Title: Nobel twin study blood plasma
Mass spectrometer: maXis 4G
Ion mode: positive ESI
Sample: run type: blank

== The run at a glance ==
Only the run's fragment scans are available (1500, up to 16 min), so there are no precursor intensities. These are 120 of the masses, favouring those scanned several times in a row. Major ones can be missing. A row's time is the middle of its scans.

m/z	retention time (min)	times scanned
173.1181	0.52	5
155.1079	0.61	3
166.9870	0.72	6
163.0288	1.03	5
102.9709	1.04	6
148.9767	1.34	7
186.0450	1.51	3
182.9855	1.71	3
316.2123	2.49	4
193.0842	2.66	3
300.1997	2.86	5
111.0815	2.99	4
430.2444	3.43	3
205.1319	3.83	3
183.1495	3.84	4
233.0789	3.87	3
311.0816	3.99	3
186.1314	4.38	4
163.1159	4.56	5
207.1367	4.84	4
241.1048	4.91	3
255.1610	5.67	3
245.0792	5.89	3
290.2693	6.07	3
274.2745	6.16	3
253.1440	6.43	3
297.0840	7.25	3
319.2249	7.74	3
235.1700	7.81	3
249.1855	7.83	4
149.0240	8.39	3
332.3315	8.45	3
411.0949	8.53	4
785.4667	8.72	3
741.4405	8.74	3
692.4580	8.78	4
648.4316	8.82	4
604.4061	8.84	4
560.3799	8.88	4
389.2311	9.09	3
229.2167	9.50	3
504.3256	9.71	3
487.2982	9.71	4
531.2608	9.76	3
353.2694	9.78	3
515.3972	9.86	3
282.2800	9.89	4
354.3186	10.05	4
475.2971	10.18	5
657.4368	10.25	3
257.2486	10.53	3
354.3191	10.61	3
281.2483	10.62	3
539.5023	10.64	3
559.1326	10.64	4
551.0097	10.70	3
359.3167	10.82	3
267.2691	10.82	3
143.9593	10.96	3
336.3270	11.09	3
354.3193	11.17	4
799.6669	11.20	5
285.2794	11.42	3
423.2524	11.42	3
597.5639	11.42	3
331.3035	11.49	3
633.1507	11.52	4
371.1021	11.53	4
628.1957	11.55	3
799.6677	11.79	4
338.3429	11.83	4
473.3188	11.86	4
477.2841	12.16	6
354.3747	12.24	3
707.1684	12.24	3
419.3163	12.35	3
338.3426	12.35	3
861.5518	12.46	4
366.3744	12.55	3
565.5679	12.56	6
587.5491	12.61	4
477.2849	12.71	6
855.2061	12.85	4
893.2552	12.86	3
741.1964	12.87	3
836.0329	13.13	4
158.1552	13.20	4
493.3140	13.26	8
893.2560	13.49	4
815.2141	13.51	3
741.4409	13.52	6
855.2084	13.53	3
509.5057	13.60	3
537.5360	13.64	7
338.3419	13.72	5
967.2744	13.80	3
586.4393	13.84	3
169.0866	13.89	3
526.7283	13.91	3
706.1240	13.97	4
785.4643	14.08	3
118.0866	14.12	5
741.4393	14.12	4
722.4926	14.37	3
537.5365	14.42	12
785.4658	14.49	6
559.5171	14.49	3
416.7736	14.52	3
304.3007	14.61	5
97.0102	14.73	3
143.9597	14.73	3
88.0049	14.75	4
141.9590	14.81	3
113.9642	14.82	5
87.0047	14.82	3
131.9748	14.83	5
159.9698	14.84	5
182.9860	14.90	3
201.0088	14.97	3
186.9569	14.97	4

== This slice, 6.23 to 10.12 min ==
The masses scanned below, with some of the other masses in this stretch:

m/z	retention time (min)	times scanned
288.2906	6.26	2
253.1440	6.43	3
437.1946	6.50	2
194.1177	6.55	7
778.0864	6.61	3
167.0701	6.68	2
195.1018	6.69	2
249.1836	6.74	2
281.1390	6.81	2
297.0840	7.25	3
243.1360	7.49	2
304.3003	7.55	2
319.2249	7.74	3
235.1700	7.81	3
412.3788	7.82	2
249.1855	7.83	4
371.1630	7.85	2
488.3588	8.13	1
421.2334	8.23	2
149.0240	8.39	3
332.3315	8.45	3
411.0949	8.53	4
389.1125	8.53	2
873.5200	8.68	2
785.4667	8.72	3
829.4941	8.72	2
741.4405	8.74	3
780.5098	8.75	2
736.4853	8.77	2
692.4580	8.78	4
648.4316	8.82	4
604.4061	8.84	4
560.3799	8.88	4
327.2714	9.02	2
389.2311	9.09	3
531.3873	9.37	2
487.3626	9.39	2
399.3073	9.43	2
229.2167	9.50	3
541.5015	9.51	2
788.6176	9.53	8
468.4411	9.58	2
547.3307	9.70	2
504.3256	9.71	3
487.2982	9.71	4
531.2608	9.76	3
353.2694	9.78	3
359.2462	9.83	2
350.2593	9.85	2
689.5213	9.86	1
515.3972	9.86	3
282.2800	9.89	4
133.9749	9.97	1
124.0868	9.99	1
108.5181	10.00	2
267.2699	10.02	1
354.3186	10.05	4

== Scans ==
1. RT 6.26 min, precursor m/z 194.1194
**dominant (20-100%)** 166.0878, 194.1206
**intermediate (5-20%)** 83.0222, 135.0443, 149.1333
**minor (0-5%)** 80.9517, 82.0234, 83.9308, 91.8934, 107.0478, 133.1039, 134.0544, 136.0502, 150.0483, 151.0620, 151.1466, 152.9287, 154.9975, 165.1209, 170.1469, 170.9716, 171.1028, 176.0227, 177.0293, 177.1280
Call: Mass differences fit C2H4 to 166.0878. No confident formula. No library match.

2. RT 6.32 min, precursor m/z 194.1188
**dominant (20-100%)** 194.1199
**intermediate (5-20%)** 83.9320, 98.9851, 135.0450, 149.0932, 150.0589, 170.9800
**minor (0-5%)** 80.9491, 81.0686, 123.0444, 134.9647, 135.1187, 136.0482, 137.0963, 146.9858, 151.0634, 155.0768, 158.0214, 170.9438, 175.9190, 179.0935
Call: Mass differences fit C3H9N to 135.0450. By mass alone: 137.0963 C9H13O+, 123.0444 C7H7O2+. No confident formula. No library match.

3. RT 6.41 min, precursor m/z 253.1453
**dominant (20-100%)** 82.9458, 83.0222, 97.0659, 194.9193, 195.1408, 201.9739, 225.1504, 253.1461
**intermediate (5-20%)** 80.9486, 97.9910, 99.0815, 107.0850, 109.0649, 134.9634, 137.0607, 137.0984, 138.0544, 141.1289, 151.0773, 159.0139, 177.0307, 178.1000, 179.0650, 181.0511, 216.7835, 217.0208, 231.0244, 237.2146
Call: Mass differences fit CO to 225.1504. By mass alone: 109.0649 C7H9O+, 107.0850 C8H11+. No confident formula. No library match.

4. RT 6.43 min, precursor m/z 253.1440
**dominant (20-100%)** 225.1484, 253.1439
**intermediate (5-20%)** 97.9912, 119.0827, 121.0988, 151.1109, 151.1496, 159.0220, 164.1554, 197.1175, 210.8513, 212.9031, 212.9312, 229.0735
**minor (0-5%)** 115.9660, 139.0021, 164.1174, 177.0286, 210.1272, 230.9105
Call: Mass differences fit CO to 225.1484. Candidate ion formulas, none certain: C14H21O4+ 0.36. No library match.

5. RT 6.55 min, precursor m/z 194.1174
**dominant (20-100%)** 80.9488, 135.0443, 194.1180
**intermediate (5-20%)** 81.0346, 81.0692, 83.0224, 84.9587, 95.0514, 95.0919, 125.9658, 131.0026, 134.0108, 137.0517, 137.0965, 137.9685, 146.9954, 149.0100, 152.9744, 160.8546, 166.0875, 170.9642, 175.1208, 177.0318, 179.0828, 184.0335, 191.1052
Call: Composition C11H16NO2+; not identified further.

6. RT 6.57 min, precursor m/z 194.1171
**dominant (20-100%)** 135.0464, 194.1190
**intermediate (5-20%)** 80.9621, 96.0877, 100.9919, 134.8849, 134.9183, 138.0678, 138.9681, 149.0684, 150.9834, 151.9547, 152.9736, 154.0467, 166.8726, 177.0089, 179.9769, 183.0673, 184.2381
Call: Composition C11H16NO2+; not identified further. This scan alone may not settle the call.

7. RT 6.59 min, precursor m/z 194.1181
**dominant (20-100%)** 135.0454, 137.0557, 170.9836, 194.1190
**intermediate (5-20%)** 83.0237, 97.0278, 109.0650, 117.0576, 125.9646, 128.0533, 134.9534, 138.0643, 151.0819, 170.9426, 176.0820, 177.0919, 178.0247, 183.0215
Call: Composition C11H16NO2+; not identified further. This scan alone may not settle the call.

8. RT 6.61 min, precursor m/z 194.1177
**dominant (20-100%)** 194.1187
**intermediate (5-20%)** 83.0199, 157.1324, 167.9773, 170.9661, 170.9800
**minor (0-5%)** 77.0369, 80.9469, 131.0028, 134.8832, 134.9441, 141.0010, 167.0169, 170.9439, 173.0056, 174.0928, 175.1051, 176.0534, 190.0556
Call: Tentative composition C11H16NO2+.

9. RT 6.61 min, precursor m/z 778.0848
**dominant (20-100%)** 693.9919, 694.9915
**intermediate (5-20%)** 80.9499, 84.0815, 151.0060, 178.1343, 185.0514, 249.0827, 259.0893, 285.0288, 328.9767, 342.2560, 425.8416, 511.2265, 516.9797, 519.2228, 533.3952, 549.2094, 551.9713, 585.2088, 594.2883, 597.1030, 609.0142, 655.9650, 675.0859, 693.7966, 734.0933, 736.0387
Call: Mass differences fit C3H6 to 736.0387. By mass alone: 84.0815 C5H10N+. No confident formula. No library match.

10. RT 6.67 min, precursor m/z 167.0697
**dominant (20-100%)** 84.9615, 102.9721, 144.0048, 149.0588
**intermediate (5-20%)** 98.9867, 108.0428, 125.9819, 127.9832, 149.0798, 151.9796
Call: Tentative composition C9H11O3+. This scan alone may not settle the call. Much of the strong signal is not assigned to this ion.

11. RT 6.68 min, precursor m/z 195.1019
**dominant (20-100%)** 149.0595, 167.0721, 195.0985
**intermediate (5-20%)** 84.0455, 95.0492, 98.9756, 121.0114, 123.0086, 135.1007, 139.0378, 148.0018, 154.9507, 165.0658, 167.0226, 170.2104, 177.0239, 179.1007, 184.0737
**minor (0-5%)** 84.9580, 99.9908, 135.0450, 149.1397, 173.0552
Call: Mass differences fit C2H6O to 149.0595. By mass alone: 95.0492 C6H7O+. No confident formula. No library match.

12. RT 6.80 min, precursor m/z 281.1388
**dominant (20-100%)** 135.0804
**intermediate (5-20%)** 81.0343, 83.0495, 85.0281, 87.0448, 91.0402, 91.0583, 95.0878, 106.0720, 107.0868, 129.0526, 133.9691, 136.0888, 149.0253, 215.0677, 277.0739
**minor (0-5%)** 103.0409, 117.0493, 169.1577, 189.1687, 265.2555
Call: Composition C15H21O5+; not identified further. Estimated probability 0.92.
Peak formulas, by exact mass:
  81.0343: C5H5O+
  83.0495: C5H7O+
  85.0281: C4H5O2+
  87.0448: C4H7O2+
  135.0804: C9H11O+

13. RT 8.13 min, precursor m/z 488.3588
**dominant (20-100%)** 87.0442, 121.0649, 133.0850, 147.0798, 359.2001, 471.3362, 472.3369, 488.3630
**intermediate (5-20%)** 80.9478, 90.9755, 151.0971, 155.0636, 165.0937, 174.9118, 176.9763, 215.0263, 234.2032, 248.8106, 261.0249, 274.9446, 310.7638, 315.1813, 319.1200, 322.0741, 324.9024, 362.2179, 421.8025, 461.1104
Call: Composition C26H50NO7+; not identified further. This scan alone may not settle the call.

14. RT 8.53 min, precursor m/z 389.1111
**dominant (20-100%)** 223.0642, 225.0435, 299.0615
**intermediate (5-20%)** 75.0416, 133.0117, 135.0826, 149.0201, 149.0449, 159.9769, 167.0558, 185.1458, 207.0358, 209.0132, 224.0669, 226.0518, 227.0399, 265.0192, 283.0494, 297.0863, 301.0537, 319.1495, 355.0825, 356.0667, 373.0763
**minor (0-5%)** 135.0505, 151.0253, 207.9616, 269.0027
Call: Likely siloxane background ion. Estimated probability 0.87.

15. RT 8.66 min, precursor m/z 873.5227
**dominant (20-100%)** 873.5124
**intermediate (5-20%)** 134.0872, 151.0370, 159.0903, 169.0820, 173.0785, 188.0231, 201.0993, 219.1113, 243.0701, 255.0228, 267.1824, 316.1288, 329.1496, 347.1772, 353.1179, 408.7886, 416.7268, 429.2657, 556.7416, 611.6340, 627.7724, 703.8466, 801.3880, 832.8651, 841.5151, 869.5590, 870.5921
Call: Tentative composition C42H83O14P2+. This ion alone may not settle the call.

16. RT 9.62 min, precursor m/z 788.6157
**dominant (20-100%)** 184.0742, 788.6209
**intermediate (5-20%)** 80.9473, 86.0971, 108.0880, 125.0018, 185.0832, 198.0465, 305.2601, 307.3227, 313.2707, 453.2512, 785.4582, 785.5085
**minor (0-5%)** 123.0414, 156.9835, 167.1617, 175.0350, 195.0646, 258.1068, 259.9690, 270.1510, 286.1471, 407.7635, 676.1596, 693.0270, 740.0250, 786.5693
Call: Level 3: PC 36:1 | C44H86NO8P | [M+H]+.
Peak formulas, by exact mass:
  86.0971: C5H12N+
  184.0742: C5H15NO4P+
  195.0646: C10H11O4+
  788.6209: precursor

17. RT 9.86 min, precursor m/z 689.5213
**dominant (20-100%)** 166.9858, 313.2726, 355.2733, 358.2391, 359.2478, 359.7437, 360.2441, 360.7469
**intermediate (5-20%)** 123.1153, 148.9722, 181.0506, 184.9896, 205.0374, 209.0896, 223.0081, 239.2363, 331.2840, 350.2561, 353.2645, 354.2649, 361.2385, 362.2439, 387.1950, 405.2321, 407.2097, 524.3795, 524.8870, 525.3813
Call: Tentatively the lipid SM 32:2;O3 (C37H73N2O7P, [M+H]+). This scan alone may not settle the call. Estimated probability 0.54.
Peak formulas, by exact mass:
  166.9858: C2H4N2O5P+
  205.0374: C6H10N2O4P+
  239.2363: C16H31O+
  313.2726: C19H37O3+
  331.2840: C19H39O4+
  354.2649: C20H36NO4+
  358.2391: C22H32NO3+
  362.2439: C18H37NO4P+

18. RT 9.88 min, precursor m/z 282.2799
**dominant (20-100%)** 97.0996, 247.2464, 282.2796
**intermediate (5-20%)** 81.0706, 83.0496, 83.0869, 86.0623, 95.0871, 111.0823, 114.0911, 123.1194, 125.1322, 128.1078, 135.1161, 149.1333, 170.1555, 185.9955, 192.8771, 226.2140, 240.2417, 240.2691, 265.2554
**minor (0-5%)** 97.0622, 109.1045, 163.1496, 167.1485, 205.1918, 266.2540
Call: Composition C18H36NO+; not identified further.

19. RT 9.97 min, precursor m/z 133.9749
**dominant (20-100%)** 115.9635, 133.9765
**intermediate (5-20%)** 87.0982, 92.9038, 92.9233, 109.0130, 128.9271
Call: Likely inorganic or metal-containing ion. Estimated probability 0.65.

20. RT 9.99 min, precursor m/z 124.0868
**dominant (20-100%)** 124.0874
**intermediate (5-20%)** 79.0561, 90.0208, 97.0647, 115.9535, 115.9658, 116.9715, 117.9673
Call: Tentative composition C6H10N3+. This scan alone may not settle the call.

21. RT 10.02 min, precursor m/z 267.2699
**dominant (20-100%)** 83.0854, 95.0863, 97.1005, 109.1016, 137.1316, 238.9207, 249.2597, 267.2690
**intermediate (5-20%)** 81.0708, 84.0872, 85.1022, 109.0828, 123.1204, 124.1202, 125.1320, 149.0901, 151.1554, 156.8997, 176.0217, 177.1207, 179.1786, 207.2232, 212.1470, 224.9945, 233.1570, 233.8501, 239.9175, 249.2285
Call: Composition C18H35O+; not identified further. This scan alone may not settle the call.

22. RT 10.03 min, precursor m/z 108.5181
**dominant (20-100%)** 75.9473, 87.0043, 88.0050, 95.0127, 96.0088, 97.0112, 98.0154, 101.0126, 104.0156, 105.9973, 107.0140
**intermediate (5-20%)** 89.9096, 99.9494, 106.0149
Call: No confident formula. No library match.

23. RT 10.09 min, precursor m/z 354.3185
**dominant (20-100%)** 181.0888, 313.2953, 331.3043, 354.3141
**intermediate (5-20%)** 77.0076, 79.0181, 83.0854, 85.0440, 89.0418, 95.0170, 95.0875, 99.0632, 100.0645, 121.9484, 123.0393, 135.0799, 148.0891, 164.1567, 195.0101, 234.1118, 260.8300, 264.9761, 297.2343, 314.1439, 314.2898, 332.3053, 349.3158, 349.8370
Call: By mass alone: 83.0854 C6H11+, 79.0181 C5H3O+. No confident formula. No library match.

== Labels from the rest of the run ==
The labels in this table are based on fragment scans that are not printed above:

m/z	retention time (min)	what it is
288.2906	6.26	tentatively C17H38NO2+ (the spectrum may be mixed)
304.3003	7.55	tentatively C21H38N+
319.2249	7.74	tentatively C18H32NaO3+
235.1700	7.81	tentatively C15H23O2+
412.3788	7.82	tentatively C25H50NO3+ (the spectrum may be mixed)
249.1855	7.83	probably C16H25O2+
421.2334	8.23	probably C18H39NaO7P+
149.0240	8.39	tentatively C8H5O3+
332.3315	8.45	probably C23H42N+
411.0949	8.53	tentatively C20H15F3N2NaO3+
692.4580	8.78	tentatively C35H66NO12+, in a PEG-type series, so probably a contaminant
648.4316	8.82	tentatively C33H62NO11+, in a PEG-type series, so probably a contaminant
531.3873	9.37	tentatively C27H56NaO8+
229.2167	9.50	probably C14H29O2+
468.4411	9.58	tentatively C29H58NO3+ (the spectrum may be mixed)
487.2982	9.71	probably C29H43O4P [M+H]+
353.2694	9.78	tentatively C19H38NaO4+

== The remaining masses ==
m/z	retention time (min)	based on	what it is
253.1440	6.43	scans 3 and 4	unlabelled
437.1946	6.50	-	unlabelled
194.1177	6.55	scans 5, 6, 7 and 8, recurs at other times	probably C11H16NO2+ (perhaps background, or a peak's tail)
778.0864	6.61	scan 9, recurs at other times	unlabelled (perhaps background, or a peak's tail)
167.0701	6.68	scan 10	tentatively C9H11O3+ (the spectrum may be mixed)
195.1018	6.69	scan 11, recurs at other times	unlabelled (perhaps background, or a peak's tail)
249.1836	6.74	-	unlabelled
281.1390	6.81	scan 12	C15H21O5+
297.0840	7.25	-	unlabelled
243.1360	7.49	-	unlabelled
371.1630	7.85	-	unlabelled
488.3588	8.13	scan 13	probably C26H50NO7+
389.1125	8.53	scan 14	probably a siloxane background ion
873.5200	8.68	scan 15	tentatively C42H83O14P2+
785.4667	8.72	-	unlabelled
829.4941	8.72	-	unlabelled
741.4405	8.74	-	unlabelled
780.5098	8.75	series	likely a PEG-type polymer or detergent, in a series 44.026 Da apart in neutral mass
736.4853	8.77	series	likely a PEG-type polymer or detergent, in a series 44.026 Da apart in neutral mass
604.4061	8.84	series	likely a PEG-type polymer or detergent, in a series 44.026 Da apart in neutral mass
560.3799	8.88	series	likely a PEG-type polymer or detergent, in a series 44.026 Da apart in neutral mass
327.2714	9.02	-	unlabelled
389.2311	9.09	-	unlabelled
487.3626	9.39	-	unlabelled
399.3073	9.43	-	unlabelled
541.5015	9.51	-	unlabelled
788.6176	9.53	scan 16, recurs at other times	PC 36:1, C44H86NO8P [M+H]+ (perhaps background, or a peak's tail)
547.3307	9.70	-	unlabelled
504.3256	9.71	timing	probably [M+NH4]+ of the molecule that gives 487.2982 (C29H43O4P)
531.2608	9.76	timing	probably [M+2Na-H]+ of the molecule that gives 487.2982 (C29H43O4P)
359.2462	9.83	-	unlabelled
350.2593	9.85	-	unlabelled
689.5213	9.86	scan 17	tentatively SM 32:2;O3, C37H73N2O7P [M+H]+
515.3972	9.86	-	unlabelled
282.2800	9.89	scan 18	probably C18H36NO+
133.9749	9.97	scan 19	probably an inorganic or metal-containing ion
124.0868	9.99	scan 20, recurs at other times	tentatively C6H10N3+ (perhaps background, or a peak's tail)
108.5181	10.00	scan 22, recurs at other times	unlabelled (perhaps background, or a peak's tail)
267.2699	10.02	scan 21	probably C18H35O+
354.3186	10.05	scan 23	unlabelled

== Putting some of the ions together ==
- At 9.71 min, 3 masses probably come from one molecule, C29H43O4P: 487.2982 [M+H]+, 504.3256 [M+NH4]+ and 531.2608 [M+2Na-H]+.